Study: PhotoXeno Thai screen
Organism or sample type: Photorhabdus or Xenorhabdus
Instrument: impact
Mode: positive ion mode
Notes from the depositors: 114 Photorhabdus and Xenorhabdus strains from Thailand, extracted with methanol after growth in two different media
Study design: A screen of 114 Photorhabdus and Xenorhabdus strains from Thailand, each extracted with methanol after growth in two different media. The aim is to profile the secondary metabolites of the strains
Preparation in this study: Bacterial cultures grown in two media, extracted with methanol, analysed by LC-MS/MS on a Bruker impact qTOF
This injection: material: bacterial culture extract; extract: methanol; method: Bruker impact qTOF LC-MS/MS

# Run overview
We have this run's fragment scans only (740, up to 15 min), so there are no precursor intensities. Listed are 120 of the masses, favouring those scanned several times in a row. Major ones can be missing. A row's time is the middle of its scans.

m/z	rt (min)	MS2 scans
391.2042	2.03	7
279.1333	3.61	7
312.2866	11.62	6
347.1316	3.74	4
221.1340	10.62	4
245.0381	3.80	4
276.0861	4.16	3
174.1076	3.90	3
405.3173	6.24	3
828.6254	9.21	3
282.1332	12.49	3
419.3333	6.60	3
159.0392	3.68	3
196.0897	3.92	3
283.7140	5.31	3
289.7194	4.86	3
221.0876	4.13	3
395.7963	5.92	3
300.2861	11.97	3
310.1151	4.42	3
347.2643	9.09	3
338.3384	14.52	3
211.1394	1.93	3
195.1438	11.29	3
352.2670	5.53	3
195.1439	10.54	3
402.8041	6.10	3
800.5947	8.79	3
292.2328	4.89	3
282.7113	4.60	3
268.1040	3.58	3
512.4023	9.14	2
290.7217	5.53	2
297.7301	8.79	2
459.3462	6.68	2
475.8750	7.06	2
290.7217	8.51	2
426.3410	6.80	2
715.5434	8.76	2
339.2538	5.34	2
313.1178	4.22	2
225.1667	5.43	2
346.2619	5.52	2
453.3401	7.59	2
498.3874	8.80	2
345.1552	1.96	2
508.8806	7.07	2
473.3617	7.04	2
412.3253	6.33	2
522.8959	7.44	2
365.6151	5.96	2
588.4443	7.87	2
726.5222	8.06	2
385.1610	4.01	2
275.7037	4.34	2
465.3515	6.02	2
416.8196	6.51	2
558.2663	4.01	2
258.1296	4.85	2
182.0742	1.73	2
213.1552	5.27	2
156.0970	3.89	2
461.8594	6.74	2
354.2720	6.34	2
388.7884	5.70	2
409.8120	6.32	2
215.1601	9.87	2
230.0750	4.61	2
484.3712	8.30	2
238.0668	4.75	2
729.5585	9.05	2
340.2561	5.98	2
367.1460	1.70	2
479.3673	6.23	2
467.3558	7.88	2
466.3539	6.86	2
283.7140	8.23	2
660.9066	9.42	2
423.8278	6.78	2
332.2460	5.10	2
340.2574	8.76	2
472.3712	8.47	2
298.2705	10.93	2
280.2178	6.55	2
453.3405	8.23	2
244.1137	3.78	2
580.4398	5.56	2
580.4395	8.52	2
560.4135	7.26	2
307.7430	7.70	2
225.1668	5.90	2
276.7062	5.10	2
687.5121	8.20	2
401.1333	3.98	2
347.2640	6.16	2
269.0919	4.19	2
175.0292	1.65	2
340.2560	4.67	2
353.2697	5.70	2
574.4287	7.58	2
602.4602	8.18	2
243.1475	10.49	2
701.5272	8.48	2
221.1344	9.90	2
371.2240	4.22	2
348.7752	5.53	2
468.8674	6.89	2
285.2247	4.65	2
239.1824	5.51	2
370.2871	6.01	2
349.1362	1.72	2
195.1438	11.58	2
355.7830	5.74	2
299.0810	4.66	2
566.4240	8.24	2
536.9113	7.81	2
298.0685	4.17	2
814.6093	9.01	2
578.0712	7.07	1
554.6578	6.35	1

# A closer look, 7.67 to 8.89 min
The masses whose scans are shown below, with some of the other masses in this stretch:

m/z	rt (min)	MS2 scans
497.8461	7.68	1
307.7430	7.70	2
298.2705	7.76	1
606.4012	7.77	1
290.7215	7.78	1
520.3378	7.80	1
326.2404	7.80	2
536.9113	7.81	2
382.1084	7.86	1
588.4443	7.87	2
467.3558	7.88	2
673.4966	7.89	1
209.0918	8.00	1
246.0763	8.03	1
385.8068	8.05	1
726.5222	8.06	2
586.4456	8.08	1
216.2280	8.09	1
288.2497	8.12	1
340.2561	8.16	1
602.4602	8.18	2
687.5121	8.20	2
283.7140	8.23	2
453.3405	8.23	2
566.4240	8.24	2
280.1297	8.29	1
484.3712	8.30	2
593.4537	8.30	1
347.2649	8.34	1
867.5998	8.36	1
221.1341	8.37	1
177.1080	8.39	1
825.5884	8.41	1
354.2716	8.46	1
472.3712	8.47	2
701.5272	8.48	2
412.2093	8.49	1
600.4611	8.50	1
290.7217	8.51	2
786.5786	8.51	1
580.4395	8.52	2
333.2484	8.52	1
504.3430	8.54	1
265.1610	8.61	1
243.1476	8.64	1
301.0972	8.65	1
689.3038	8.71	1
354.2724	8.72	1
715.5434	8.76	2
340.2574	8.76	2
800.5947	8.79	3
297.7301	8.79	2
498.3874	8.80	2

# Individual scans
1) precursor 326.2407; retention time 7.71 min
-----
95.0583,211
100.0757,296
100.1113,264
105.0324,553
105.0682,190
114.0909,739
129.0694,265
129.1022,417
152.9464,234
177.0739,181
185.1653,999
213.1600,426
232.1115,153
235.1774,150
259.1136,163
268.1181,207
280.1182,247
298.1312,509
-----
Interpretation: Ranked ion formulas (unconfirmed): C17H32N3O3+, score 0.18. Losses from the precursor: C3H9NO2 to 235.1774. Fragments with one fitting formula: 100.1113 C6H14N+.

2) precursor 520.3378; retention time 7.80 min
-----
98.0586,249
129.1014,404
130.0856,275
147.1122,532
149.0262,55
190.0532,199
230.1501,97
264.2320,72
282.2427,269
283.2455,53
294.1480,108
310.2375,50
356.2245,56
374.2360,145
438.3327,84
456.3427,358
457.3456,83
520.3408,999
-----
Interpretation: Ion C25H50N3O6S+, likely [M+H]+ of C25H49N3O6S; structure open. Estimated probability 0.94.
Annotated peaks:
- 520.3408 C25H50N3O6S+ precursor
- 456.3427 C24H46N3O5+ (loss of CH4OS)
- 374.2360 C19H36NO4S+
- 356.2245 C19H34NO3S+
- 310.2375 C18H32NO3+
- 294.1480 C11H24N3O4S+
- 282.2427 C17H32NO2+
- 264.2320 C17H30NO+
- 190.0532 C7H12NO3S+
- 149.0262 C5H9O3S+
- 147.1122 C6H15N2O2+
- 130.0856 C6H12NO2+
- 129.1014 C6H13N2O+
- 98.0586 C5H8NO+
Chance of each structure for C25H49N3O6S [M+H]+:
- CCCCCCCCCCCC(O)CC(=O)NC(CCS(C)=O)C(=O)NC(CCCCN)C(=O)O (in silico) 0.21
- other 0.79

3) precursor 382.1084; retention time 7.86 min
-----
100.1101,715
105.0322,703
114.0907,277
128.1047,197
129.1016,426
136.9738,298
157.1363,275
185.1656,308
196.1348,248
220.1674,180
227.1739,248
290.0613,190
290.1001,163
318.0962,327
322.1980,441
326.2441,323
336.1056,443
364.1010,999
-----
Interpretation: Losses from the precursor: H2O to 364.1010, CH2O2 to 336.1056, CH2O2 + H2O to 318.0962. Fragments with one fitting formula: 100.1101 C6H14N+.

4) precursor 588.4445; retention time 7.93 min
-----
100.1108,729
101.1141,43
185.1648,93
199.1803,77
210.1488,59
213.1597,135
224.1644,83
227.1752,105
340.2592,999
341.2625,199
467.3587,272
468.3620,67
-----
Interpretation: [M+H]+ of C33H57N5O4; a weak lead is CNC(C(=O)N(C)C(C(=O)N(C)C(C(=O)N(C)C(CC(C)C)C(=O)NCCc1ccccc1)C(C)C)C(C)C)C(C)C or something close to it. Estimated probability 0.51.
Annotated peaks:
- 227.1752 C12H23N2O2+
- 224.1644 C13H22NO2+
- 213.1597 C11H21N2O2+
- 210.1488 C12H20NO2+
- 199.1803 C11H23N2O+
- 185.1648 C10H21N2O+
- 100.1108 C6H14N+

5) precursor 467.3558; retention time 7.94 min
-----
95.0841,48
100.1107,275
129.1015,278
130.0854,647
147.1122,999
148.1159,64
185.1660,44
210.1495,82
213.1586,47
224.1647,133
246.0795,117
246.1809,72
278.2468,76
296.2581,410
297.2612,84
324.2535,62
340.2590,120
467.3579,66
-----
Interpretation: Ranked ion formulas (unconfirmed): C25H47N4O4+, score 0.11. Fragments with one fitting formula: 100.1107 C6H14N+.

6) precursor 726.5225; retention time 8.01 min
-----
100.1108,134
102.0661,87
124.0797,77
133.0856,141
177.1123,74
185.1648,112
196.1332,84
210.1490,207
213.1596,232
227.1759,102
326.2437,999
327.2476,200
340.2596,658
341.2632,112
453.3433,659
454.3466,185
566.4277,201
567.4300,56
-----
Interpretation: Ion C40H68N7O5+, likely [M+H]+ of C40H67N7O5; structure open. Estimated probability 0.74.
Annotated peaks:
- 213.1596 C11H21N2O2+
- 210.1490 C12H20NO2+
- 196.1332 C11H18NO2+
- 185.1648 C10H21N2O+
- 102.0661 C3H8N3O+
- 100.1108 C6H14N+

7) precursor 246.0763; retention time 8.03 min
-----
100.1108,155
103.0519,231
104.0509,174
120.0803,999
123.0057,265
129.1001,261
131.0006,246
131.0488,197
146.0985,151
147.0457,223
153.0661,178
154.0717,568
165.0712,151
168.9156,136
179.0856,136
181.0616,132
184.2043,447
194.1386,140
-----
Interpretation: Fragments with one fitting formula: 100.1108 C6H14N+.

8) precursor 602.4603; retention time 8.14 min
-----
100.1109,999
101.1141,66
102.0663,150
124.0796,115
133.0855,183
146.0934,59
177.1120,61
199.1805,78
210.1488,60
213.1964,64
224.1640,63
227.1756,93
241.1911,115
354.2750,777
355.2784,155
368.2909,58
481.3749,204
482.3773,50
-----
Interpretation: Ion C34H60N5O4+, likely [M+H]+ of C34H59N5O4; structure open. Estimated probability 0.98. Class: Carboxylic acids and derivatives.
Annotated peaks:
- 224.1640 C13H22NO2+
- 213.1964 C12H25N2O+
- 210.1488 C12H20NO2+
- 199.1805 C11H23N2O+
- 102.0663 C3H8N3O+
- 100.1109 C6H14N+
Chance of each structure for C34H59N5O4 [M+H]+:
- CC(C)CC(N)C(=O)NC(CC(C)C)C(=O)N(C)C(CC(C)C)C(=O)N(C)C(CC(C)C)C(=O)NCCc1ccccc1 0.15
- other 0.85

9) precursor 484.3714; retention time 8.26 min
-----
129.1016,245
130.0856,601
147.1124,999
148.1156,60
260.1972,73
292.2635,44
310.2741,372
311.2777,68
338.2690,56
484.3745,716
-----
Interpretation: Ion C26H50N3O5+, likely [M+H]+ of C26H49N3O5; structure open. Estimated probability 0.85.
Annotated peaks:
- 484.3745 C26H50N3O5+ precursor
- 338.2690 C20H36NO3+
- 310.2741 C19H36NO2+
- 292.2635 C19H34NO+
- 147.1124 C6H15N2O2+
- 130.0856 C6H12NO2+
- 129.1016 C6H13N2O+

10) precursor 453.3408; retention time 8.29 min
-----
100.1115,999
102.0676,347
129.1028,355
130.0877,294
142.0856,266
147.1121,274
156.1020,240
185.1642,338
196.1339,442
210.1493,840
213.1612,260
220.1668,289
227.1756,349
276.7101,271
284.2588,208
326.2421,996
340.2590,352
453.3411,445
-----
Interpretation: Ranked ion formulas (unconfirmed): C24H45N4O4+, score 0.08. Fragments with one fitting formula: 100.1115 C6H14N+.

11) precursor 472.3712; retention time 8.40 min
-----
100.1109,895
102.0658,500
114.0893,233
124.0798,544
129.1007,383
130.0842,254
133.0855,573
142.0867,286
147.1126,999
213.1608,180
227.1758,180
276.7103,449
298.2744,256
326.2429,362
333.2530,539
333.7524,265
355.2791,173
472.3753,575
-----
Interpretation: Ion C25H50N3O5+, likely [M+H]+ of C25H49N3O5; structure open. This scan alone may not settle the call. Estimated probability 0.86.
Annotated peaks:
- 472.3753 C25H50N3O5+ precursor
- 355.2791 C21H39O4+
- 298.2744 C18H36NO2+
- 147.1126 C6H15N2O2+
- 142.0867 C7H12NO2+
- 130.0842 C6H12NO2+
- 129.1007 C6H13N2O+
- 114.0893 C6H12NO+
- 102.0658 C3H8N3O+
- 100.1109 C6H14N+

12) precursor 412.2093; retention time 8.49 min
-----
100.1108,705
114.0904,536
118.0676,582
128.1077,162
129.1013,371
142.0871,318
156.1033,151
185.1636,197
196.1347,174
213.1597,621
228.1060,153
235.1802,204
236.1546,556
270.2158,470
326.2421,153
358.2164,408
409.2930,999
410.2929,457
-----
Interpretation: Fragments with one fitting formula: 142.0871 C7H12NO2+, 100.1108 C6H14N+.

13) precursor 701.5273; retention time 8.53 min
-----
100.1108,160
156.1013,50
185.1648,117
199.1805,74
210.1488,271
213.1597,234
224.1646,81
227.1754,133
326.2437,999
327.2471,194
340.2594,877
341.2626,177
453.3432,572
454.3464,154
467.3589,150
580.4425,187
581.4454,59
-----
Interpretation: [M+H]+ of C39H68N6O5; probably Rhabdopeptide 700.5, CNC(C(=O)N(C)C(CC(C)C)C(=O)N(C)C(C(=O)N(C)C(C(=O)N(C)C(C(=O)NCCc1ccccc1)C(C)C)C(C)C)C(C)C)C(C)C or a near isomer. Estimated probability 0.72.
Annotated peaks:
- 224.1646 C13H22NO2+
- 213.1597 C11H21N2O2+
- 210.1488 C12H20NO2+
- 199.1805 C11H23N2O+
- 185.1648 C10H21N2O+
- 156.1013 C8H14NO2+
- 100.1108 C6H14N+

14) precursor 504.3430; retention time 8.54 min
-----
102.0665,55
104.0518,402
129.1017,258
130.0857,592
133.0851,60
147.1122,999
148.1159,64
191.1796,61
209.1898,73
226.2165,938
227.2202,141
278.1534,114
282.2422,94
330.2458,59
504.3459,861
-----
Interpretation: Ion C25H50N3O5S+, likely [M+H]+ of C25H49N3O5S; structure open. Estimated probability 0.99.
Annotated peaks:
- 504.3459 C25H50N3O5S+ precursor
- 330.2458 C18H36NO2S+
- 282.2422 C17H32NO2+
- 278.1534 C11H24N3O3S+
- 226.2165 C14H28NO+
- 209.1898 C14H25O+
- 191.1796 C14H23+
- 147.1122 C6H15N2O2+
- 130.0857 C6H12NO2+
- 129.1017 C6H13N2O+
- 104.0518 C4H10NS+
- 102.0665 C3H8N3O+
Chance of each structure for C25H49N3O5S [M+H]+:
- CCCCCCCCCCCC(O)CC(=O)NC(CCSC)C(=O)NC(CCCCN)C(=O)O (in silico) 0.21
- other 0.79

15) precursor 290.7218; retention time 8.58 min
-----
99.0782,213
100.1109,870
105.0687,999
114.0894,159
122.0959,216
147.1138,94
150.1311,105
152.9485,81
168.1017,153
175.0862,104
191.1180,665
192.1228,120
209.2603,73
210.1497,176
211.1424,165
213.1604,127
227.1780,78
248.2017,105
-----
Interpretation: Unknown.

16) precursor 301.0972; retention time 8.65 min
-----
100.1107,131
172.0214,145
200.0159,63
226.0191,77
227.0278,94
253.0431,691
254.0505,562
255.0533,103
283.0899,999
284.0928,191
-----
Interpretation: Ion C16H17N2O2S+, likely [M+H]+ of C16H16N2O2S; structure open. Estimated probability 0.94.
Annotated peaks:
- 283.0899 C16H15N2OS+ (loss of H2O)
- 253.0431 C14H9N2OS+
- 227.0278 C12H7N2OS+ (loss of C4H10O)
- 200.0159 C11H6NOS+
- 172.0214 C10H6NS+

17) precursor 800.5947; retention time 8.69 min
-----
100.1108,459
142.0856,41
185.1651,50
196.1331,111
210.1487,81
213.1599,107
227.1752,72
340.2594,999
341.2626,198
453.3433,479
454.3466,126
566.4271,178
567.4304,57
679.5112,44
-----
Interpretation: Ion C44H78N7O6+, likely [M+H]+ of C44H77N7O6; structure open. Estimated probability 0.76.
Annotated peaks:
- 227.1752 C12H23N2O2+
- 213.1599 C11H21N2O2+
- 210.1487 C12H20NO2+
- 196.1331 C11H18NO2+
- 185.1651 C10H21N2O+
- 142.0856 C7H12NO2+
- 100.1108 C6H14N+
Chance of each structure for C44H77N7O6 [M+H]+:
- Rhabdopeptide 5, CNC(CC(C)C)C(=O)N(C)C(C(=O)NC(C(=O)N(C)C(C(=O)N(C)C(C(=O)N(C)C(C(=O)NCCc1ccccc1)C(C)C)C(C)C)C(C)C)C(C)C)C(C)C 0.15
- CNC(CC(C)C)C(=O)NC(C(=O)N(C)C(C(=O)N(C)C(C(=O)N(C)C(C(=O)N(C)C(C(=O)NCCc1ccccc1)C(C)C)C(C)C)C(C)C)C(C)C)C(C)C 0.05
- CC(C)C(NC(=O)C(C(C)C)N(C)C)C(=O)N(C)C(C(=O)N(C)C(C(=O)N(C)C(C(=O)N(C)C(C(=O)NCCc1ccccc1)C(C)C)C(C)C)C(C)C)C(C)C (in silico) 0.05
- other 0.75

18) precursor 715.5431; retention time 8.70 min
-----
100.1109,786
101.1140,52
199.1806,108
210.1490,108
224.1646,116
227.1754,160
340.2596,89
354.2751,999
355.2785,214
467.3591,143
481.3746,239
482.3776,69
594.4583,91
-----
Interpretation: Ion C40H71N6O5+, likely [M+H]+ of C40H70N6O5; structure open. Estimated probability 0.91.
Annotated peaks:
- 224.1646 C13H22NO2+
- 210.1490 C12H20NO2+
- 199.1806 C11H23N2O+
- 100.1109 C6H14N+

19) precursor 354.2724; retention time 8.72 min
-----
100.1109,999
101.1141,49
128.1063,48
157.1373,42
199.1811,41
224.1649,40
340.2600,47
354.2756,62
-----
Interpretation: Ranked ion formulas (unconfirmed): C19H36N3O3+, score 0.35. Fragments with one fitting formula: 100.1109 C6H14N+.

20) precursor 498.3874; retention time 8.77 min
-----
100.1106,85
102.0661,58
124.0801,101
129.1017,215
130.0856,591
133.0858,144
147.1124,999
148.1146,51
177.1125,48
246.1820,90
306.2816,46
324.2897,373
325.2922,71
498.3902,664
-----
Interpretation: Ion C27H52N3O5+, likely [M+H]+ of C27H51N3O5; structure open. Estimated probability 0.78.
Annotated peaks:
- 498.3902 C27H52N3O5+ precursor
- 324.2897 C20H38NO2+
- 147.1124 C6H15N2O2+
- 130.0856 C6H12NO2+
- 129.1017 C6H13N2O+
- 102.0661 C3H8N3O+
- 100.1106 C6H14N+

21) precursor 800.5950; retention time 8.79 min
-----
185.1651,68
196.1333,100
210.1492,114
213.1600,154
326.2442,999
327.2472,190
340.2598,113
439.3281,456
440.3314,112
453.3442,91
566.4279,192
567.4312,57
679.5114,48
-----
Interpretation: Ion C44H78N7O6+, likely [M+H]+ of C44H77N7O6; structure open. Estimated probability 0.78.
Annotated peaks:
- 213.1600 C11H21N2O2+
- 210.1492 C12H20NO2+
- 196.1333 C11H18NO2+
- 185.1651 C10H21N2O+
Chance of each structure for C44H77N7O6 [M+H]+:
- CNC(C(=O)NC(C(=O)N(C)C(C(=O)N(C)C(C(=O)N(C)C(C(=O)N(C)C(CC(C)C)C(=O)NCCc1ccccc1)C(C)C)C(C)C)C(C)C)C(C)C)C(C)C (in silico) 0.12
- Rhabdopeptide 5, CNC(CC(C)C)C(=O)N(C)C(C(=O)NC(C(=O)N(C)C(C(=O)N(C)C(C(=O)N(C)C(C(=O)NCCc1ccccc1)C(C)C)C(C)C)C(C)C)C(C)C)C(C)C 0.06
- other 0.82

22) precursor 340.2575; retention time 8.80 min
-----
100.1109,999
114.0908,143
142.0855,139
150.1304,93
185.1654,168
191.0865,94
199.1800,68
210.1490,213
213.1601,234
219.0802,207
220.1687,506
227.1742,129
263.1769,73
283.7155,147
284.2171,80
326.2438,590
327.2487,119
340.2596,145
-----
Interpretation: Ranked ion formulas (unconfirmed): C18H34N3O3+, score 0.25. Fragments with one fitting formula: 100.1109 C6H14N+.

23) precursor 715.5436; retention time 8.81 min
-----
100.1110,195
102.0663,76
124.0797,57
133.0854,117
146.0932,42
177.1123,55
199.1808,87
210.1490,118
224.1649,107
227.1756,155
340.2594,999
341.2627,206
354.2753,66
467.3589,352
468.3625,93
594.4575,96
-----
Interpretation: Best ion formula, uncertain: C40H71N6O5+. Estimated probability 0.65.
Annotated peaks:
- 224.1649 C13H22NO2+
- 210.1490 C12H20NO2+
- 199.1808 C11H23N2O+
- 102.0663 C3H8N3O+
- 100.1110 C6H14N+

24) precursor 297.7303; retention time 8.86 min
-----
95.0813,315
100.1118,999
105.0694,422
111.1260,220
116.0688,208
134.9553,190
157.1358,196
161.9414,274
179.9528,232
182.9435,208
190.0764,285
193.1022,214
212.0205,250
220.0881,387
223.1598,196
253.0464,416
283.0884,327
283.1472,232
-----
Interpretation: Unknown.

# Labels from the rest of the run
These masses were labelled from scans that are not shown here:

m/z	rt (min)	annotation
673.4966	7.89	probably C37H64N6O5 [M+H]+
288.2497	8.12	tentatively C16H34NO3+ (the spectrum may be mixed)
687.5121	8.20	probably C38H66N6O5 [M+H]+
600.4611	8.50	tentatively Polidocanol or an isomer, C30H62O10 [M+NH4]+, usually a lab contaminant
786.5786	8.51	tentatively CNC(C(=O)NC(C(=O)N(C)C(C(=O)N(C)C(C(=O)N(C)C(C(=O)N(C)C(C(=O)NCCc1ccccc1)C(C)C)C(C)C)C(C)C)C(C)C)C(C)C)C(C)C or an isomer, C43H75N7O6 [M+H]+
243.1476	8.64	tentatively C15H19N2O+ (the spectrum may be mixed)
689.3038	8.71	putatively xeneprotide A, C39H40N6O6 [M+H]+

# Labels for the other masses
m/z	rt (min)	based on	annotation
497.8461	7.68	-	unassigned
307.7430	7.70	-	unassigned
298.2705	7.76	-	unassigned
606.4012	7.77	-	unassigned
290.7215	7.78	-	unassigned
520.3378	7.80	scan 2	probably C25H49N3O6S [M+H]+
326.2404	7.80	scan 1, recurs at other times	unassigned (perhaps background, or a peak's tail)
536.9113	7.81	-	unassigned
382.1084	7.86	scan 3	unassigned
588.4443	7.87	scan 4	tentatively CNC(C(=O)N(C)C(C(=O)N(C)C(C(=O)N(C)C(CC(C)C)C(=O)NCCc1ccccc1)C(C)C)C(C)C)C(C)C or an isomer, C33H57N5O4 [M+H]+
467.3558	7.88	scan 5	unassigned
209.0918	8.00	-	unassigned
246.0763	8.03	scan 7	unassigned
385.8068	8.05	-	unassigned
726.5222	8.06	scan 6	probably C40H67N7O5 [M+H]+
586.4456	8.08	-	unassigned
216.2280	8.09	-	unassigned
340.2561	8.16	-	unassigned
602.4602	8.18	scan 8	probably C34H59N5O4 [M+H]+
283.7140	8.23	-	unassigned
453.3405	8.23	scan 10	unassigned
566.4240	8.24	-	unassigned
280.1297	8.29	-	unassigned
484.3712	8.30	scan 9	probably C26H49N3O5 [M+H]+
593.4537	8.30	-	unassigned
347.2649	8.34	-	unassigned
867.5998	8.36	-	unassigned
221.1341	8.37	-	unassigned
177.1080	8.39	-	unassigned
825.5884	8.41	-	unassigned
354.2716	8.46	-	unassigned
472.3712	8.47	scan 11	probably C25H49N3O5 [M+H]+
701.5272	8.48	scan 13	likely Rhabdopeptide 700.5 or an isomer, C39H68N6O5 [M+H]+
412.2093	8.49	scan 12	unassigned
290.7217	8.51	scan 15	unassigned
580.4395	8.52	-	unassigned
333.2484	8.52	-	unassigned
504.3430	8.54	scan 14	probably C25H49N3O5S [M+H]+
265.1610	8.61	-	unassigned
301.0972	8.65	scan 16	probably C16H16N2O2S [M+H]+
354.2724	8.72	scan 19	unassigned
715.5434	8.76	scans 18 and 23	probably C40H70N6O5 [M+H]+
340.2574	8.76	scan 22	unassigned
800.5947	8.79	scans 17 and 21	probably C44H77N7O6 [M+H]+
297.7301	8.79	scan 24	unassigned
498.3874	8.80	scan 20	probably C27H51N3O5 [M+H]+